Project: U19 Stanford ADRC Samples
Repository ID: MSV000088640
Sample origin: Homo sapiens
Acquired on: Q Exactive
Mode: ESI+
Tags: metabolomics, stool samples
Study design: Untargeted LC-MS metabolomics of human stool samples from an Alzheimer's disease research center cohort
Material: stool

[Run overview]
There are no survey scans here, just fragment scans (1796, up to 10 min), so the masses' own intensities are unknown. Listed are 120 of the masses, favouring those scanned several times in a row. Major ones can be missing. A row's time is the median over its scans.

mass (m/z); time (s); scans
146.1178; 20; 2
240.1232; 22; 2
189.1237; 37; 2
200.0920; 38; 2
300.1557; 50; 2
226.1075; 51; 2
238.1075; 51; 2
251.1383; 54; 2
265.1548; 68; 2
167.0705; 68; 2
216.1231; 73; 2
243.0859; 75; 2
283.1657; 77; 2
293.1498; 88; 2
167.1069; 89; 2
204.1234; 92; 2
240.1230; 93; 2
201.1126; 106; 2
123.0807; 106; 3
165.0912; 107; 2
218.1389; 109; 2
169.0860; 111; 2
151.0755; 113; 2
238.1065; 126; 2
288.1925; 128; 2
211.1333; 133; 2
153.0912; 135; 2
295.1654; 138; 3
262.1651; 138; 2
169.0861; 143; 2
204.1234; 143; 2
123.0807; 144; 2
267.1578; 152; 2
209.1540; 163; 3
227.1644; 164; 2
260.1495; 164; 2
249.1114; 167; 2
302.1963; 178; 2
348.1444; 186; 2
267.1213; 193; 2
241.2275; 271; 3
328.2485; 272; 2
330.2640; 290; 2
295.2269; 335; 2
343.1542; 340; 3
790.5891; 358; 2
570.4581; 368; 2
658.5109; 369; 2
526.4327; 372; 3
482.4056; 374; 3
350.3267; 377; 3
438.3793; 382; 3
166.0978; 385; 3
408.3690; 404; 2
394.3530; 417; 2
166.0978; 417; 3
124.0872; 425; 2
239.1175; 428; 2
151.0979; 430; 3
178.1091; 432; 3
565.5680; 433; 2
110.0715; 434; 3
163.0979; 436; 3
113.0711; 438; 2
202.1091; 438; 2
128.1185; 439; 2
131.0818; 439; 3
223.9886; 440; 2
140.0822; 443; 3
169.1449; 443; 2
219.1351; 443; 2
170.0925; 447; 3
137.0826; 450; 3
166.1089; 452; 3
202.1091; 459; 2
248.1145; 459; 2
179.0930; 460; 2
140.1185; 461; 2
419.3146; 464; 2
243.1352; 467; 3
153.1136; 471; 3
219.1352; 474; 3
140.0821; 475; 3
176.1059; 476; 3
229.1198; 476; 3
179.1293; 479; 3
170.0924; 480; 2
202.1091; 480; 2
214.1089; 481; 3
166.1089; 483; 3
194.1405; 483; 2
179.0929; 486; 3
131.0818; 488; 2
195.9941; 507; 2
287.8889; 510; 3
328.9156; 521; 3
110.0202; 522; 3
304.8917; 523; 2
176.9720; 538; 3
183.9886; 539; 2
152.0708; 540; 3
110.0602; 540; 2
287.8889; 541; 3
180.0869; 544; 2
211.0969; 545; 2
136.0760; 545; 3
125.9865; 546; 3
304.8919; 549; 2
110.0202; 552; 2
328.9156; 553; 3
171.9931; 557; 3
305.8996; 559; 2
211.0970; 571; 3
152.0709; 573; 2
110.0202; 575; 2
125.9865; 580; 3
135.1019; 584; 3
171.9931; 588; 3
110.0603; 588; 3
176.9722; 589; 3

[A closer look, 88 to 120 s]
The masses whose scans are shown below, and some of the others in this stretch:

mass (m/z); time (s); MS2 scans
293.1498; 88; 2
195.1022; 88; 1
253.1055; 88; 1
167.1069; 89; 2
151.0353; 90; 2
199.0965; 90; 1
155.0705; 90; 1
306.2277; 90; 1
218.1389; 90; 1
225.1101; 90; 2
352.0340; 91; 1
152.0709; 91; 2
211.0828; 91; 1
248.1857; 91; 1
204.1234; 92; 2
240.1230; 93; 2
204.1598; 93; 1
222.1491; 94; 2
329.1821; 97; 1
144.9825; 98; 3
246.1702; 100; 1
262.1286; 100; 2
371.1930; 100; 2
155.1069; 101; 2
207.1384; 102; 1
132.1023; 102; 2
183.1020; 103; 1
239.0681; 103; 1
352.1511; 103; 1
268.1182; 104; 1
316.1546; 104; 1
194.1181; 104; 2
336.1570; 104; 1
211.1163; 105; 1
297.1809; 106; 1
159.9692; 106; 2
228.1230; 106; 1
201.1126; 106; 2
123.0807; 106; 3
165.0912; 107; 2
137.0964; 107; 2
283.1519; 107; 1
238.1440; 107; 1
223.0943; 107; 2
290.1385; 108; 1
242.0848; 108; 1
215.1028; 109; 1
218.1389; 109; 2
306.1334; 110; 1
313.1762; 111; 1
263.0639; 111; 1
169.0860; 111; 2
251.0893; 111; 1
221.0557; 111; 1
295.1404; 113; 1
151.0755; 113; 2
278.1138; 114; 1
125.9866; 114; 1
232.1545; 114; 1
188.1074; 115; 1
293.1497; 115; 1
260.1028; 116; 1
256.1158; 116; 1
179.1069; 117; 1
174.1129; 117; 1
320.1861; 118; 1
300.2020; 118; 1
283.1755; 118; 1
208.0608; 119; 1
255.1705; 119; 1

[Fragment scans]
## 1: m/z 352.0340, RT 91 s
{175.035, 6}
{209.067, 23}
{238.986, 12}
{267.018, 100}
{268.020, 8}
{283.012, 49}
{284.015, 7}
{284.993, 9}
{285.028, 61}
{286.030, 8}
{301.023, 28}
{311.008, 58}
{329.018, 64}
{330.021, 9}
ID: Unassigned.

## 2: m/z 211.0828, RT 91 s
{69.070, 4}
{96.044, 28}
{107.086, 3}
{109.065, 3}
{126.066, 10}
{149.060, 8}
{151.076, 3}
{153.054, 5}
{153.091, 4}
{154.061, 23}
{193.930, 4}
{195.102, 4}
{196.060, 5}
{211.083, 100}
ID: [M+H]+ of C8H10N4O3; best candidate, uncertain: 1,3,7-trimethyluric acid, Cn1c(=O)c2c(nc(O)n2C)n(C)c1=O. (p = 0.57).
Ranked candidates for C8H10N4O3 [M+H]+: 1,3,7-trimethyluric acid, Cn1c(=O)c2c(nc(O)n2C)n(C)c1=O (0.57) | 1,3,9-trimethyluric acid, Cn1c(=O)c2[nH]c(=O)n(C)c2n(C)c1=O (0.15) | 1,7,9-trimethyl-3H-purine-2,6,8-trione, Cn1c(=O)[nH]c2c(c1=O)n(C)c(=O)n2C (0.04) | something else (0.24)
Peak assignments: 69.070 = C5H9+ | 96.044 = C5H6NO+ | 126.066 = C5H8N3O+ (C3H3NO2 lost) | 154.061 = C6H8N3O2+ (C2H3NO lost) | 196.060 = C7H8N4O3+• | 211.083 = C8H11N4O3+ (precursor)

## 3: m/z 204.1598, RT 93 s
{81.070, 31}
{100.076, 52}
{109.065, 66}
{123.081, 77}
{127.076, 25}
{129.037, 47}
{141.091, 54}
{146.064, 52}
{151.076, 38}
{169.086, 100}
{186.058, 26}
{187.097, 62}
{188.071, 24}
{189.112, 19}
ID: Tentative composition C10H22NO3+. Much of the strong signal is not assigned to this ion.

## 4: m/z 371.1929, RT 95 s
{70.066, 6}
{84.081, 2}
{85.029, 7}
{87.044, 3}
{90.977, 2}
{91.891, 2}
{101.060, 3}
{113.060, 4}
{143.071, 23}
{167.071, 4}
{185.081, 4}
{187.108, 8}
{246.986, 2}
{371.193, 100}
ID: Ion C16H27N4O6+, likely [M+H]+ of C16H26N4O6; structure open. This scan alone may not settle the call. (p = 0.73).
Peak assignments: 70.066 = C4H8N+ | 84.081 = C5H10N+ | 85.029 = C4H5O2+ | 87.044 = C4H7O2+ | 101.060 = C5H9O2+ | 113.060 = C6H9O2+ | 143.071 = C7H11O3+ | 167.071 = C9H11O3+ | 185.081 = C9H13O4+ | 187.108 = C8H15N2O3+ | 371.193 = C16H27N4O6+ (precursor)

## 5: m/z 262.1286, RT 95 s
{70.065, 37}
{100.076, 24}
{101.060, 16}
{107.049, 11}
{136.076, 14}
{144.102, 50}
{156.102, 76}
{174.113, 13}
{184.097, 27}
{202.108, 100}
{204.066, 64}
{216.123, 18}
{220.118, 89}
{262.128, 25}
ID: Ion C11H20NO6+, likely [M+H]+ of C11H19NO6; structure open. (p = 0.96). Likely class: Carboxylic acids and derivatives.
Peak assignments: 70.065 = C4H8N+ | 100.076 = C5H10NO+ | 101.060 = C5H9O2+ | 107.049 = C7H7O+ | 136.076 = C8H10NO+ | 144.102 = C7H14NO2+ | 156.102 = C8H14NO2+ | 174.113 = C8H16NO3+ (C3H4O3 lost) | 184.097 = C9H14NO3+ (C2H6O3 lost) | 202.108 = C9H16NO4+ (C2H4O2 lost) | 216.123 = C10H18NO4+ (CH2O2 lost) | 220.118 = C9H18NO5+ (C2H2O lost) | 262.128 = C11H20NO6+ (precursor)

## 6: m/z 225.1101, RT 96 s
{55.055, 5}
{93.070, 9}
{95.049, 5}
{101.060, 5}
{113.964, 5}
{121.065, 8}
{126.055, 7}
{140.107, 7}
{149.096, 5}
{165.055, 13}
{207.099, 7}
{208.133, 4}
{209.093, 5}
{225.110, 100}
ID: The ion is C10H18NaO4+. This scan alone may not settle the call.

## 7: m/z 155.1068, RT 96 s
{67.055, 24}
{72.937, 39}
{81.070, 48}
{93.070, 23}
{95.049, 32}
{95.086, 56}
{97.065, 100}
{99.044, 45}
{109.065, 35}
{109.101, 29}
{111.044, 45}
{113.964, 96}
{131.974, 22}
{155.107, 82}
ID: Ion C9H15O2+, likely [M+H]+ of C9H14O2; structure open. (p = 0.97).
Ranked candidates for C9H14O2 [M+H]+: 4-methyloct-3-ene-2,7-dione, CC(=O)C=C(C)CCC(C)=O (0.06) | 3-methyloct-3-ene-2,7-dione, CC(=O)CCC=C(C)C(C)=O (0.06) | something else (0.88)
Peak assignments: 67.055 = C5H7+ (C4H8O2 lost) | 81.070 = C6H9+ (C3H6O2 lost) | 93.070 = C7H9+ (C2H6O2 lost) | 95.049 = C6H7O+ (C3H8O lost) | 95.086 = C7H11+ (C2H4O2 lost) | 97.065 = C6H9O+ (C3H6O lost) | 99.044 = C5H7O2+ (C4H8 lost) | 109.065 = C7H9O+ (C2H6O lost) | 109.101 = C8H13+ (CH2O2 lost) | 111.044 = C6H7O2+ (C3H8 lost) | 155.107 = C9H15O2+ (precursor)

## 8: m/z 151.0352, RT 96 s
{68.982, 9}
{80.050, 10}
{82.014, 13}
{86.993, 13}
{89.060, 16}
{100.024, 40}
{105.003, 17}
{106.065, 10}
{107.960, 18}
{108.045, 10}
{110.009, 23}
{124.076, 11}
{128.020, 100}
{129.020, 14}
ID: Probably not a sample metabolite as such: magnesium adduct ion, MgC5H7N2O2+. (p = 0.79)

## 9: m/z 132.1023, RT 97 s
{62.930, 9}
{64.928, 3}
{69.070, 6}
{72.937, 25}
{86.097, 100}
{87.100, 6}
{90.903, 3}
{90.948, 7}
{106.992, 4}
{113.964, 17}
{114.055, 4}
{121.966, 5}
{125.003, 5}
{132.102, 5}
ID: The ion is C6H14NO2+. (p = 1.00). Likely class: Carboxylic acids and derivatives. Possibly formed in the source.
Peak assignments: 69.070 = C5H9+ (CH5NO2 lost) | 86.097 = C5H12N+ (CH2O2 lost) | 132.102 = C6H14NO2+ (precursor)

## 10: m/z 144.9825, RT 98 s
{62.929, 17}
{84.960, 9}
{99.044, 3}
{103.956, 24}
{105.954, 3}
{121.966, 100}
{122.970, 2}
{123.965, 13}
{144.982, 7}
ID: Reads as inorganic or metal-containing ion. (p = 0.80)

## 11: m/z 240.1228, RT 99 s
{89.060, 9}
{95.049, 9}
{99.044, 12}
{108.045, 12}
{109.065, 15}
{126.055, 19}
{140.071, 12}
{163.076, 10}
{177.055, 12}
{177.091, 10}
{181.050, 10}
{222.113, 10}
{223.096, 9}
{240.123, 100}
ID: Tentative composition C12H18NO4+. (p = 0.87).
Peak assignments: 89.060 = C4H9O2+ | 95.049 = C6H7O+ | 99.044 = C5H7O2+ | 108.045 = C6H6NO+ | 109.065 = C7H9O+ | 126.055 = C6H8NO2+ | 140.071 = C7H10NO2+ | 163.076 = C10H11O2+ (C2H7NO2 lost) | 177.055 = C10H9O3+ | 177.091 = C11H13O2+ (CH5NO2 lost) | 181.050 = C9H9O4+ (C3H9N lost) | 222.113 = C12H16NO3+ (H2O lost) | 223.096 = C12H15O4+ (NH3 lost) | 240.123 = C12H18NO4+ (precursor)

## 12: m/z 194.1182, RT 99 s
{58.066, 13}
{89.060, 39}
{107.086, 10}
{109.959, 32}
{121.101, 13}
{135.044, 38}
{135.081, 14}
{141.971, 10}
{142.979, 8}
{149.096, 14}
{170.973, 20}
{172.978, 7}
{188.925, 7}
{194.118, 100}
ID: Tentative composition C11H16NO2+. (p = 0.63).
Peak assignments: 58.066 = C3H8N+ | 107.086 = C8H11+ (C3H5NO2 lost) | 121.101 = C9H13+ (C2H3NO2 lost) | 135.044 = C8H7O2+ (C3H9N lost) | 135.081 = C9H11O+ (C2H5NO lost) | 149.096 = C10H13O+ (CH3NO lost) | 194.118 = C11H16NO2+ (precursor)

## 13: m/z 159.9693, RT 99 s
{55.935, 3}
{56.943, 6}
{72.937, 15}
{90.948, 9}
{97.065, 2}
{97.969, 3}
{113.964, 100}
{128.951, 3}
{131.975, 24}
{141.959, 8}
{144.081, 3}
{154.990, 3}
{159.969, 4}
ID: Reads as inorganic or metal-containing ion. (p = 0.80)

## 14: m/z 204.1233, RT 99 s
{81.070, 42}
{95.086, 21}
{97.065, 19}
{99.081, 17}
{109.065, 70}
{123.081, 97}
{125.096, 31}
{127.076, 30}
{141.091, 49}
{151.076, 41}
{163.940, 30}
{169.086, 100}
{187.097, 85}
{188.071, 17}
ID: The ion is C9H18NO4+. (p = 1.00).
Peak assignments: 81.070 = C6H9+ | 95.086 = C7H11+ | 97.065 = C6H9O+ | 99.081 = C6H11O+ | 109.065 = C7H9O+ | 123.081 = C8H11O+ | 125.096 = C8H13O+ (CH5NO3 lost) | 127.076 = C7H11O2+ (C2H7NO2 lost) | 141.091 = C8H13O2+ (CH5NO2 lost) | 151.076 = C9H11O2+ (2 H2O + NH3 lost) | 169.086 = C9H13O3+ (H2O + NH3 lost) | 187.097 = C9H15O4+ (NH3 lost)

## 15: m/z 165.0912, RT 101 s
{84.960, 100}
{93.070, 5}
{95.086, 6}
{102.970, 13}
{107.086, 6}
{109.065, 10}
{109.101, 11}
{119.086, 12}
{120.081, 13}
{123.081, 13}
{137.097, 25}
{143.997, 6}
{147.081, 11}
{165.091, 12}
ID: Neutral losses: H2O to 147.081, CO to 137.097, C2H2O to 123.081, CH2O2 to 119.086. By mass alone: 137.097 C9H13O+, 123.081 C8H11O+, 120.081 C8H10N+, 119.086 C9H11+, 109.101 C8H13+, 109.065 C7H9O+, 107.086 C8H11+, 95.086 C7H11+, 93.070 C7H9+.

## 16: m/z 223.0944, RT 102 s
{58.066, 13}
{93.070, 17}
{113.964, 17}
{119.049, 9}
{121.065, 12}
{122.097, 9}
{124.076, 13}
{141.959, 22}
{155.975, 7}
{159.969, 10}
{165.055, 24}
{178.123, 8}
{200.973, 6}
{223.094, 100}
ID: Ion C10H16NaO4+, likely [M+Na]+ of C10H16O4; structure open.

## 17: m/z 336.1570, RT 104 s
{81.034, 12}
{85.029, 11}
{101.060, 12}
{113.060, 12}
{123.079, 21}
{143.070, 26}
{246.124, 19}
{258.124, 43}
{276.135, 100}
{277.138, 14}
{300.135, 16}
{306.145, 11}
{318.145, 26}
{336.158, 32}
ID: Ion C16H22N3O5+, likely [M+H]+ of C16H21N3O5; structure open. This scan alone may not settle the call. (p = 0.71).
Peak assignments: 81.034 = C5H5O+ | 85.029 = C4H5O2+ | 101.060 = C5H9O2+ | 113.060 = C6H9O2+ | 123.079 = C6H9N3+• | 143.070 = C7H11O3+ | 246.124 = C13H16N3O2+ (C3H6O3 lost) | 258.124 = C14H16N3O2+ (C2H6O3 lost) | 276.135 = C14H18N3O3+ (C2H4O2 lost) | 300.135 = C16H18N3O3+ (2 H2O lost) | 306.145 = C15H20N3O4+ (CH2O lost) | 318.145 = C16H20N3O4+ (H2O lost) | 336.158 = C16H22N3O5+ (precursor)

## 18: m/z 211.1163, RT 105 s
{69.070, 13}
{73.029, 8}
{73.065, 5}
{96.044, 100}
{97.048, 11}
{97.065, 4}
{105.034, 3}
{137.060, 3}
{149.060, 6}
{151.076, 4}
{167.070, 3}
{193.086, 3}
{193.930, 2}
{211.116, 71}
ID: Tentative composition C11H16NO3+. What was isolated is the M+1 isotope of that ion. (p = 0.62)

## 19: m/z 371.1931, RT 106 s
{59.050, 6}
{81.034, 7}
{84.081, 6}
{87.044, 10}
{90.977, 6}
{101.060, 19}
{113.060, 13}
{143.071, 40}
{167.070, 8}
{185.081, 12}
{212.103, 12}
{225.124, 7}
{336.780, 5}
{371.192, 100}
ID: Ion C16H27N4O6+, likely [M+H]+ of C16H26N4O6; structure open. This scan alone may not settle the call. (p = 0.71).
Peak assignments: 59.050 = C3H7O+ | 81.034 = C5H5O+ | 84.081 = C5H10N+ | 87.044 = C4H7O2+ | 101.060 = C5H9O2+ | 113.060 = C6H9O2+ | 143.071 = C7H11O3+ | 167.070 = C9H11O3+ | 185.081 = C9H13O4+ | 212.103 = C9H14N3O3+ | 225.124 = C11H17N2O3+ | 371.192 = C16H27N4O6+ (precursor)

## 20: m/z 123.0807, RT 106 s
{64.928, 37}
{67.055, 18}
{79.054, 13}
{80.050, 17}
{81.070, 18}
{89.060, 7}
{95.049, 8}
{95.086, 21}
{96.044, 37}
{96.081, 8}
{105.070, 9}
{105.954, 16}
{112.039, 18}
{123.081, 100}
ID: The ion is C8H11O+.

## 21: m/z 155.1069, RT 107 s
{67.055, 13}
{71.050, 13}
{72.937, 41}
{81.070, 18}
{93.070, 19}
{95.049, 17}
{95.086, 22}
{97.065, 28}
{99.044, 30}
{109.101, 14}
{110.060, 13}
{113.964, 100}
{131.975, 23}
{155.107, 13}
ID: Ion C9H15O2+, likely [M+H]+ of C9H14O2; structure open.

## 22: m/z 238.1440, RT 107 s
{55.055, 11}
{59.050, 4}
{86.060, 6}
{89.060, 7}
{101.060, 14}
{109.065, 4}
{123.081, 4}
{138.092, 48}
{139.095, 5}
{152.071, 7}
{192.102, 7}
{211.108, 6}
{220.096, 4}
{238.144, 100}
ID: The ion is C13H20NO3+. (p = 0.95).
Peak assignments: 55.055 = C4H7+ | 59.050 = C3H7O+ | 86.060 = C4H8NO+ | 101.060 = C5H9O2+ | 109.065 = C7H9O+ | 123.081 = C8H11O+ | 138.092 = C8H12NO+ | 152.071 = C8H10NO2+ (C5H10O lost) | 192.102 = C11H14NO2+ (C2H6O lost) | 238.144 = C13H20NO3+ (precursor)

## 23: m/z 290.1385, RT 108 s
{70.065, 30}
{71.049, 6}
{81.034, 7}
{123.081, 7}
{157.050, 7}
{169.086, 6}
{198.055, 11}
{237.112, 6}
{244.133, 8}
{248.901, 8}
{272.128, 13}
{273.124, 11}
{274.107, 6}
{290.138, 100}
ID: Tentative composition C16H20NO4+. (p = 0.83).
Ranked candidates for C16H19NO4 [M+H]+: Pseudolycorine, COc1cc2c(cc1O)C1C(O)C(O)C=C3CCN(C2)C31 (0.10) | something else (0.90)
Peak assignments: 70.065 = C4H8N+ | 71.049 = C4H7O+ | 81.034 = C5H5O+ | 123.081 = C8H11O+ | 157.050 = C7H9O4+ | 169.086 = C9H13O3+ | 237.112 = C13H17O4+ (C3H3N lost) | 244.133 = C15H18NO2+ (CH2O2 lost) | 272.128 = C16H18NO3+ (H2O lost) | 274.107 = C15H16NO4+ (CH4 lost) | 290.138 = C16H20NO4+ (precursor)

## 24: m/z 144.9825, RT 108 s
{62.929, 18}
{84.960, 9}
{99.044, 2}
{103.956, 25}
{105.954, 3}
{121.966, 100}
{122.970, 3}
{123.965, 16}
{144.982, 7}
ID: Reads as inorganic or metal-containing ion. (p = 0.80)

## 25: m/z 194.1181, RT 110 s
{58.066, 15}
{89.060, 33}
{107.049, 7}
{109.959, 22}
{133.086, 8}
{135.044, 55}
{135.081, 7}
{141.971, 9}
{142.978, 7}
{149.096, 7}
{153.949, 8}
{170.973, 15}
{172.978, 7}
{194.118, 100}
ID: Ion C11H16NO2+, likely [M+H]+ of C11H15NO2; structure open. (p = 0.79).
Peak assignments: 58.066 = C3H8N+ | 107.049 = C7H7O+ (C4H9NO lost) | 135.044 = C8H7O2+ (C3H9N lost) | 135.081 = C9H11O+ (C2H5NO lost) | 149.096 = C10H13O+ (CH3NO lost) | 194.118 = C11H16NO2+ (precursor)

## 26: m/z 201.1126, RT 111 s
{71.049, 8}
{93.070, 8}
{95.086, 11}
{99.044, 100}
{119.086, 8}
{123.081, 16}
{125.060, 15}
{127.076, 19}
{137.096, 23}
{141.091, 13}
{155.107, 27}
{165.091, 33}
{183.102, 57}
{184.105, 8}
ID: Comes out with scan 16, and the two masses fit one molecule, C10H16O4, as [M+Na]+ there and [M+H]+ here. That would make the ion C10H17O4+.
Peak assignments: 71.049 = C4H7O+ | 93.070 = C7H9+ | 95.086 = C7H11+ | 99.044 = C5H7O2+ | 119.086 = C9H11+ | 123.081 = C8H11O+ (C2H6O3 lost) | 125.060 = C7H9O2+ (C3H8O2 lost) | 127.076 = C7H11O2+ (C3H6O2 lost) | 137.096 = C9H13O+ (CH2O2 + H2O lost) | 141.091 = C8H13O2+ (C2H4O2 lost) | 155.107 = C9H15O2+ (CH2O2 lost) | 165.091 = C10H13O2+ (2 H2O lost) | 183.102 = C10H15O3+ (H2O lost)

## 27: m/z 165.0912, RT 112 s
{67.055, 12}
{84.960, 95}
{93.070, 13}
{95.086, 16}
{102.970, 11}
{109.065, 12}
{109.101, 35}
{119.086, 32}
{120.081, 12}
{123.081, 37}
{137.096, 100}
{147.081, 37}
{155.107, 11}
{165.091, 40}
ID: Neutral losses: H2O to 147.081, CO to 137.096, C2H2O to 123.081, CH2O2 to 119.086. By mass alone: 137.096 C9H13O+, 123.081 C8H11O+, 120.081 C8H10N+, 119.086 C9H11+, 109.101 C8H13+, 109.065 C7H9O+, 95.086 C7H11+, 93.070 C7H9+, 67.055 C5H7+.

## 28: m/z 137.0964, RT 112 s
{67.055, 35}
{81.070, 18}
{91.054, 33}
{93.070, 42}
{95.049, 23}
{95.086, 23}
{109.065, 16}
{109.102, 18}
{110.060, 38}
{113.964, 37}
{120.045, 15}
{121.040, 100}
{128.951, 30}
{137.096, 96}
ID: Tentative composition C9H13O+. (p = 0.80).
Peak assignments: 67.055 = C5H7+ (C4H6O lost) | 81.070 = C6H9+ (C3H4O lost) | 91.054 = C7H7+ (C2H6O lost) | 93.070 = C7H9+ (C2H4O lost) | 95.049 = C6H7O+ (C3H6 lost) | 95.086 = C7H11+ (C2H2O lost) | 109.065 = C7H9O+ (C2H4 lost) | 109.102 = C8H13+ (CO lost) | 137.096 = C9H13O+ (precursor)

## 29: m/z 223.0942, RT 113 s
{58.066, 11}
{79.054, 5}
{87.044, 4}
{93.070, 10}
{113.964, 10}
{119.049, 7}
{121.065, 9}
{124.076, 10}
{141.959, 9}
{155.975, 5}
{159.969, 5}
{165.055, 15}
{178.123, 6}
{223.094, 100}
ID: Ion C10H16NaO4+, likely [M+Na]+ of C10H16O4; structure open.

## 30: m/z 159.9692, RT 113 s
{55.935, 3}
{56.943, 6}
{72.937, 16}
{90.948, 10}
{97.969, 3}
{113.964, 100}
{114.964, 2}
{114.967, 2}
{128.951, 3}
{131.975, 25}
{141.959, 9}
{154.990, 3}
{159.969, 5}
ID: Reads as inorganic or metal-containing ion. (p = 0.80)

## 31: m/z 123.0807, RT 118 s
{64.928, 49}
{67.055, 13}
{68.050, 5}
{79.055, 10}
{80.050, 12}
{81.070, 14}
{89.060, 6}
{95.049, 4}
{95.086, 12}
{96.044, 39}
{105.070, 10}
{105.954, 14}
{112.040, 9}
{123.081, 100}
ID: Ion C8H11O+, likely [M+H]+ of C8H10O; structure open.

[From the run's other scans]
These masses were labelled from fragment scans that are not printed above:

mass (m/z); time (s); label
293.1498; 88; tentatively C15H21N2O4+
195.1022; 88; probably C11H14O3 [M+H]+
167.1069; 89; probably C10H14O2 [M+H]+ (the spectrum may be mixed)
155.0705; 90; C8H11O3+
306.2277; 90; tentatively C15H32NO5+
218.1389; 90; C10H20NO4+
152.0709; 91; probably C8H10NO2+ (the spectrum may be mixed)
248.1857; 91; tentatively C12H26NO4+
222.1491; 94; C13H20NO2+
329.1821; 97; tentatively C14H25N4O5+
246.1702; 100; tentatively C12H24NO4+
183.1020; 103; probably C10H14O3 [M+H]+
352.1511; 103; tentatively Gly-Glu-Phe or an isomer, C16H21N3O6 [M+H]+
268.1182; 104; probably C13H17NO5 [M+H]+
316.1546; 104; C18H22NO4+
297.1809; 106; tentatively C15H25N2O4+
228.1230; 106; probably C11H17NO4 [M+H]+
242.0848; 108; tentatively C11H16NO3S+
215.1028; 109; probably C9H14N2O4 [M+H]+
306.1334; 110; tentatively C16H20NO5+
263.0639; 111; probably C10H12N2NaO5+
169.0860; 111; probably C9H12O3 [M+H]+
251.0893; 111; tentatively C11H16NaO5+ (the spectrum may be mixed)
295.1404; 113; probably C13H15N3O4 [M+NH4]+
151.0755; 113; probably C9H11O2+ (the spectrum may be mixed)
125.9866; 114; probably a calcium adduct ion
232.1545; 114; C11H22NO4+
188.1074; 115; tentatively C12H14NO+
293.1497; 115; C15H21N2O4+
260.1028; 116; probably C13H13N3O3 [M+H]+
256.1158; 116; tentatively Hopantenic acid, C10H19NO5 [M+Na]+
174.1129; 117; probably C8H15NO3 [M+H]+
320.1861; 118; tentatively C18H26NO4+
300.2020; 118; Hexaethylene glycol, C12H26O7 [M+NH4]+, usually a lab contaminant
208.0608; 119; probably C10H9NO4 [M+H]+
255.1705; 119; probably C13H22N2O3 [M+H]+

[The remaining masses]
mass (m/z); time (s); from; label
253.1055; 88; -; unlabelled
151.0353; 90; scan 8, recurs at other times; probably a magnesium adduct ion (perhaps background, or a peak's tail)
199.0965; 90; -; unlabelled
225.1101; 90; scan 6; probably C10H18NaO4+
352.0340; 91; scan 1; unlabelled
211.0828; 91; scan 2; tentatively 1,3,7-trimethyluric acid, C8H10N4O3 [M+H]+
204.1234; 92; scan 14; C9H18NO4+
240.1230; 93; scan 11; tentatively C12H18NO4+
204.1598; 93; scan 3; tentatively C10H22NO3+ (the spectrum may be mixed)
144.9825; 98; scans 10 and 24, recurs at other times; probably an inorganic or metal-containing ion (perhaps background, or a peak's tail)
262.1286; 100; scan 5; probably C11H19NO6 [M+H]+
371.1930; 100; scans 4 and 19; probably C16H26N4O6 [M+H]+
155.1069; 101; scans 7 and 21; probably C9H14O2 [M+H]+
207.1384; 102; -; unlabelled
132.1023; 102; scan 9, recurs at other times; C6H14NO2+ (perhaps background, or a peak's tail)
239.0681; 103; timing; probably [M+K]+ of the molecule that gives 223.0943 (C10H16O4)
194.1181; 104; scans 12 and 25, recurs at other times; probably C11H15NO2 [M+H]+ (perhaps background, or a peak's tail)
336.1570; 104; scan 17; probably C16H21N3O5 [M+H]+
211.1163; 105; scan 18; perhaps an isotope peak of C11H16NO3+
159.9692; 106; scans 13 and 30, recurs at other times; probably an inorganic or metal-containing ion (perhaps background, or a peak's tail)
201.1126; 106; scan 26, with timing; probably [M+H]+ of the molecule that gives 223.0943 (C10H16O4)
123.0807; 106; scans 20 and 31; probably C8H10O [M+H]+
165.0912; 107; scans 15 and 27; unlabelled
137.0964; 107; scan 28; tentatively C9H13O+
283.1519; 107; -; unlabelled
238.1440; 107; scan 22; C13H20NO3+
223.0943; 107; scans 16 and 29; probably C10H16O4 [M+Na]+
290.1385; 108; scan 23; tentatively C16H20NO4+
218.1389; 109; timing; probably [M+NH4]+ of the molecule that gives 223.0943 (C10H16O4)
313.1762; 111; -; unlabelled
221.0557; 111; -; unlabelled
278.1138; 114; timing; probably [M+H]+ of the molecule that gives 295.1404 (C13H15N3O4)
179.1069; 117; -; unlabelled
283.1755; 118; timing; probably [M+H]+ of the molecule that gives 300.2020 (Hexaethylene glycol), usually a lab contaminant

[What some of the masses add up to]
- At 107 s, 4 masses probably come from one molecule, C10H16O4: 223.0943 [M+Na]+, 201.1126 [M+H]+, 218.1389 [M+NH4]+ and 239.0681 [M+K]+.
- At 113 s, 2 masses probably come from one molecule, C13H15N3O4: 295.1404 [M+NH4]+ and 278.1138 [M+H]+.
- At 118 s, 2 masses probably come from one molecule, Hexaethylene glycol (C12H26O7), usually a lab contaminant: 300.2020 [M+NH4]+ and 283.1755 [M+H]+.